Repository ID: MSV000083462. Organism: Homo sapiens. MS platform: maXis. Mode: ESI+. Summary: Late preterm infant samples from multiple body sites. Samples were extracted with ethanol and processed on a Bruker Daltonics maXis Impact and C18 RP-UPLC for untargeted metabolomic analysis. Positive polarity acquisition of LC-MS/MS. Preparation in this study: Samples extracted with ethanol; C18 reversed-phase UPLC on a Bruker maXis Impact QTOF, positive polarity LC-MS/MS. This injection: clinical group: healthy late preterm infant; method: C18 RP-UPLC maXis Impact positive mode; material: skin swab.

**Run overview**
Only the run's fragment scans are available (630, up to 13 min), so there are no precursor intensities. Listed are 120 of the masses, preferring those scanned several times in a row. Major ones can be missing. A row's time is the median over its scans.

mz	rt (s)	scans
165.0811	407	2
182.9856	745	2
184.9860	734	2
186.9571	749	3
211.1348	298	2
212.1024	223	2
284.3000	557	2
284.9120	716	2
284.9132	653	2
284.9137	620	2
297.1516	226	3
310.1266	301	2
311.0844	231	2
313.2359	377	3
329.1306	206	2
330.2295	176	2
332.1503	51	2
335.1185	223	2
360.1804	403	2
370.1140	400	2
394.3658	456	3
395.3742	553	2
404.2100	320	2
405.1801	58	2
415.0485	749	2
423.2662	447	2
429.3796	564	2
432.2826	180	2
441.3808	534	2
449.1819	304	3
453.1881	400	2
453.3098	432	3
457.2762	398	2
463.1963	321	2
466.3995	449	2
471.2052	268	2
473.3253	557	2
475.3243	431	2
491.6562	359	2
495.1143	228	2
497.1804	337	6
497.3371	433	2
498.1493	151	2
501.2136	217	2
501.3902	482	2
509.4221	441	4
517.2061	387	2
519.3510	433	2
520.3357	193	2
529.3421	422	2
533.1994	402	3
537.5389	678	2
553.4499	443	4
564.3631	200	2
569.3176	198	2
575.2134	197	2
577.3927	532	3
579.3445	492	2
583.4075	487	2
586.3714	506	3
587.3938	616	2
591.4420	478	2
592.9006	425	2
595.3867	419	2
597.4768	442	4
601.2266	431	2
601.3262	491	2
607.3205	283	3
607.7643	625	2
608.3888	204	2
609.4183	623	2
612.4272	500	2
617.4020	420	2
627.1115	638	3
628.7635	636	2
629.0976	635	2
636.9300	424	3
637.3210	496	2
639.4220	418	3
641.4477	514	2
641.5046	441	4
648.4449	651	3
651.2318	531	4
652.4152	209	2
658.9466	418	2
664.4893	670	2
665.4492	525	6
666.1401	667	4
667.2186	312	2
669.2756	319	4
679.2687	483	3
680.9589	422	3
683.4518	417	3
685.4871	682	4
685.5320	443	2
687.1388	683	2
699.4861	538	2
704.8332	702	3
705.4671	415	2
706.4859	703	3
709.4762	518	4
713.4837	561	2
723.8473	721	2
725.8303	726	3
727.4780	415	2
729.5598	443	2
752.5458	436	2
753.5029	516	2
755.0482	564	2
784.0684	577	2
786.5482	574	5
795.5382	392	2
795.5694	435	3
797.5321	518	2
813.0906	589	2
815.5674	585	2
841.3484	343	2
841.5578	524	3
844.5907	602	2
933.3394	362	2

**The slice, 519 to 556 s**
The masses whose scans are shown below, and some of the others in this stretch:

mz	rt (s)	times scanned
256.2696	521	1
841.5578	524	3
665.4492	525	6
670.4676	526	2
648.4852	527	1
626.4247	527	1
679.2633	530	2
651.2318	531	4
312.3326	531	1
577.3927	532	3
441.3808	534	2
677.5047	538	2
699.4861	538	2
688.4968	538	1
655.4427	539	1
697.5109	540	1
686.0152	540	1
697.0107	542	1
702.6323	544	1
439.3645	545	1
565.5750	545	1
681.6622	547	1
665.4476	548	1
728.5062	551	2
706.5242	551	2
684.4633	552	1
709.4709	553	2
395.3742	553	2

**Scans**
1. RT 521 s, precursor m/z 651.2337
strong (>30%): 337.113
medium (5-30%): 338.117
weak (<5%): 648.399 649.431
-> Ranked ion formulas (unconfirmed): C31H39O15+ 0.11. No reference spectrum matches.

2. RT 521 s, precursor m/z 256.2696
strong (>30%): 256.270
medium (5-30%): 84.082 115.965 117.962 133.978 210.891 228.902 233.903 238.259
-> Precursor loses H2O to 238.259. No confident formula. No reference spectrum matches.

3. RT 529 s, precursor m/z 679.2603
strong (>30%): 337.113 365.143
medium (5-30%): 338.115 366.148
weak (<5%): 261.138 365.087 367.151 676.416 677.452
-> Ranked ion formulas (unconfirmed): C33H43O15+ 0.35. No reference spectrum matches.

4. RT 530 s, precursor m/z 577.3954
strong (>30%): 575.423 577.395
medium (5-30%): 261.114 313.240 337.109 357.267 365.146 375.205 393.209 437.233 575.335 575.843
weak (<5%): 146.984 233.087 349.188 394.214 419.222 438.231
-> Tentative composition C28H58NaO10+. (p = 0.61).
Peak formulas, by exact mass: 313.240: C18H33O4+; 337.109: C11H22NaO10+; 349.188: C14H30NaO8+; 365.146: C13H26NaO10+; 393.209: C16H34NaO9+ (loss of C12H24O); 419.222: C18H36NaO9+ (loss of C10H22O); 437.233: C18H38NaO10+ (loss of C10H20); 577.395: precursor
Possible structures for C28H58O10 [M+Na]+ (probability): CCCCCCCCCCOCCOCCOCCOCCOCCOCCOCCOCCOCCO: 0.44; other: 0.56

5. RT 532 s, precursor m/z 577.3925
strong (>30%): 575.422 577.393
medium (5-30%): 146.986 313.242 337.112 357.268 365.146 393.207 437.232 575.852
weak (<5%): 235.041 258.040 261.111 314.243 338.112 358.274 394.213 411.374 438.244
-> Tentative composition C28H58NaO10+.

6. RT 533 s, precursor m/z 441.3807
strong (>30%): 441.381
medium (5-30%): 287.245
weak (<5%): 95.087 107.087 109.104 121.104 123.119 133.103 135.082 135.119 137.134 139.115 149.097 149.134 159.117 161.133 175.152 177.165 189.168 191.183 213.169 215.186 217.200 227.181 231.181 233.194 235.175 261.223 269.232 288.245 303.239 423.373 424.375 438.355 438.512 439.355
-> Precursor loses H2O to 423.373. Small ions: 149.134 C11H17+, 137.134 C10H17+, 123.119 C9H15+, 107.087 C8H11+, 95.087 C7H11+. No confident formula. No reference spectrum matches.

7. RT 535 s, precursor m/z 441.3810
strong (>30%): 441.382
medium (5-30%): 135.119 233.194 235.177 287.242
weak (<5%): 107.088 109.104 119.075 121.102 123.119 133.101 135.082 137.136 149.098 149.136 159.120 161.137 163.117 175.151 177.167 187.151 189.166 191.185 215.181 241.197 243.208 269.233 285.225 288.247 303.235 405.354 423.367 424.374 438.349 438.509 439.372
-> Small ions: 123.119 C9H15+, 121.102 C9H13+, 107.088 C8H11+. No confident formula. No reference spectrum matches.

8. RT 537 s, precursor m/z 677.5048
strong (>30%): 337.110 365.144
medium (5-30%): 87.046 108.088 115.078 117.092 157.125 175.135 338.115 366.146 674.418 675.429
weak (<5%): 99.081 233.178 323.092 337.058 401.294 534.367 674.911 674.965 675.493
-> Tentative composition C37H70N2NaO7+. A better scan would help confirm this. (p = 0.62).
Peak formulas, by exact mass: 87.046: C4H7O2+; 99.081: C6H11O+; 117.092: C6H13O2+; 175.135: C9H19O3+; 401.294: C22H41O6+
Possible structures for C37H70N2O7 [M+Na]+ (probability): CC(C)CCCCCCCCCCCC(=O)OC(CCCCCCCCCCCC(C)C)CC(=O)NCC(=O)NC(CO)C(=O)O: 0.31; other: 0.69

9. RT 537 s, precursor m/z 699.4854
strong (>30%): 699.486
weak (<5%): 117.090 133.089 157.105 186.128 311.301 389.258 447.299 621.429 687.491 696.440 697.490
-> Tentative composition C38H69NO8P+. What was isolated is the M+1 isotope of that ion.

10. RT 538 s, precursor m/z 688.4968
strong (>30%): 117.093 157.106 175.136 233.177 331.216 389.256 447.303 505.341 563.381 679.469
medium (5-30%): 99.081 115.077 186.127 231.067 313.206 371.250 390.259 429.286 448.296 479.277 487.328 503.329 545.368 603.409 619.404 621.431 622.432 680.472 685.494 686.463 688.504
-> Tentative composition C37H70NO10+. This ion alone may not settle the call. (p = 0.72).
Peak formulas, by exact mass: 99.081: C6H11O+; 115.077: C6H11O2+; 117.093: C6H13O2+; 186.127: C13H16N+; 231.067: C13H11O4+; 233.177: C12H25O4+; 389.256: C20H37O7+; 429.286: C23H41O7+; 448.296: C22H42NO8+; 487.328: C26H47O8+; 505.341: C26H49O9+ (loss of C11H21NO); 545.368: C29H53O9+ (loss of C8H17NO); 563.381: C29H55O10+ (loss of C8H15N); 603.409: C32H59O10+ (loss of C5H11N); 621.431: C36H61O8+; 622.432: C35H60NO8+; 688.504: precursor

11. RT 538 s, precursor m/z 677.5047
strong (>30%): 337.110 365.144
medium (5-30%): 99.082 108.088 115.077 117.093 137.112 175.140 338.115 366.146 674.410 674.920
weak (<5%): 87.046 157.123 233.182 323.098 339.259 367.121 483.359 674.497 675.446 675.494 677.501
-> Tentative composition C37H70N2NaO7+. A better scan would help confirm this. (p = 0.65).
Peak formulas, by exact mass: 99.082: C6H11O+; 115.077: C6H11O2+; 157.123: C9H17O2+; 677.501: precursor
Possible structures for C37H70N2O7 [M+Na]+ (probability): CC(C)CCCCCCCCCCCC(=O)OC(CCCCCCCCCCCC(C)C)CC(=O)NCC(=O)NC(CO)C(=O)O: 0.31; other: 0.69

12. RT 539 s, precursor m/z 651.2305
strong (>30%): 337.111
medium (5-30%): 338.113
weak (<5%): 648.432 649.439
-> Ranked ion formulas (unconfirmed): C31H39O15+ 0.26. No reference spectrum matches.

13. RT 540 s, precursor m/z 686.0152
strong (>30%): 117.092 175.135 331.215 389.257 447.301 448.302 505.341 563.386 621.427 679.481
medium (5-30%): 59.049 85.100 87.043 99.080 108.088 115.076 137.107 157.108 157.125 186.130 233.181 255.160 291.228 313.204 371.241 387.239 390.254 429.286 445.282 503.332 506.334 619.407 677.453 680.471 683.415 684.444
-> Small ions: 87.043 C4H7O2+, 85.100 C6H13+, 59.049 C3H7O+. No confident formula. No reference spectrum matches.

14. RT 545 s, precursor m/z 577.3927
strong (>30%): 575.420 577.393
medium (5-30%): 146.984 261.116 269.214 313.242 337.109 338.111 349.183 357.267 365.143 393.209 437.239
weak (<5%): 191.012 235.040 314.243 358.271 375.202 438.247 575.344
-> Tentative composition C28H58NaO10+.

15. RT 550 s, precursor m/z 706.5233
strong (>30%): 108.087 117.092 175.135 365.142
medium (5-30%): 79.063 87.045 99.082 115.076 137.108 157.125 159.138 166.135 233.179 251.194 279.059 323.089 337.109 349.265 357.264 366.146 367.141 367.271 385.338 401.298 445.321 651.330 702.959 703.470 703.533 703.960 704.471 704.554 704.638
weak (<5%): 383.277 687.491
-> Tentative composition C41H73NO6P+. This ion alone may not settle the call.

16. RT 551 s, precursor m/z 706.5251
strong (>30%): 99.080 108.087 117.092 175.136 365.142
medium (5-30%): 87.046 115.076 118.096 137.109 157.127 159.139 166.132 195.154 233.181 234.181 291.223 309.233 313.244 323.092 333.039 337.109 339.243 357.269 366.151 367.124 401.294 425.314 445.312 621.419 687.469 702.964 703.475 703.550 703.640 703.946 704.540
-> Tentative composition C41H73NO6P+. This ion alone may not settle the call.

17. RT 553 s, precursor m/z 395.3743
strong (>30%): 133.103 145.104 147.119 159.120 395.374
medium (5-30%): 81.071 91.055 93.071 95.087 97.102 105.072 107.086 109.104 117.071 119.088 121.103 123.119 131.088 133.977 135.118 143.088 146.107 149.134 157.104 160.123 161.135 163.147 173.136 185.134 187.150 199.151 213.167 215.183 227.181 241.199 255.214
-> Small ions: 149.134 C11H17+, 135.118 C10H15+, 123.119 C9H15+, 121.103 C9H13+, 97.102 C7H13+, 95.087 C7H11+, 93.071 C7H9+, 81.071 C6H9+. No confident formula. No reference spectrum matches.

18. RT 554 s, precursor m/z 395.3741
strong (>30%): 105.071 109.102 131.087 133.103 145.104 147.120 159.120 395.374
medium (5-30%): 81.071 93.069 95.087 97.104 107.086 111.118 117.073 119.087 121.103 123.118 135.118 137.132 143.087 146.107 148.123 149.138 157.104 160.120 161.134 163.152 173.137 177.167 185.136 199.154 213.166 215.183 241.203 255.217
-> Small ions: 149.138 C5H17N4O+, 135.118 C10H15+, 123.118 C9H15+, 121.103 C9H13+, 111.118 C8H15+, 107.086 C8H11+, 95.087 C7H11+, 81.071 C6H9+. No confident formula. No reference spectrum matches.

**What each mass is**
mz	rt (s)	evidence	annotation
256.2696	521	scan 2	unlabelled
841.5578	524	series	likely a PEG-type polymer or detergent, in a series 44.026 Da apart in neutral mass
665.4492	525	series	likely a PEG-type polymer or detergent, in a series 44.026 Da apart in neutral mass
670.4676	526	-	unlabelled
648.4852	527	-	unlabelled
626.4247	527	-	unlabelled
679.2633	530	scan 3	unlabelled
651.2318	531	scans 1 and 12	unlabelled
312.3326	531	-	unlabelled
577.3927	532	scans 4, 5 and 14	tentatively C28H58NaO10+
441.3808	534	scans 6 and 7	unlabelled
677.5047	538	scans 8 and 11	tentatively C37H70N2NaO7+
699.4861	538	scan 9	perhaps an isotope peak of C38H69NO8P+
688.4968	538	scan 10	tentatively C37H70NO10+
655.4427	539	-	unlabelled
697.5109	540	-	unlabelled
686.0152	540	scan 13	unlabelled
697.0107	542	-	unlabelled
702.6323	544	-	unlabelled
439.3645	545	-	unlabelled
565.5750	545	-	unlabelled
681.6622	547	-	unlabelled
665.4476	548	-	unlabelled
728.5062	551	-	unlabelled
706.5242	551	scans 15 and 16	tentatively C41H73NO6P+
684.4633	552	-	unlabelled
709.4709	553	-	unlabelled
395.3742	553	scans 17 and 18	unlabelled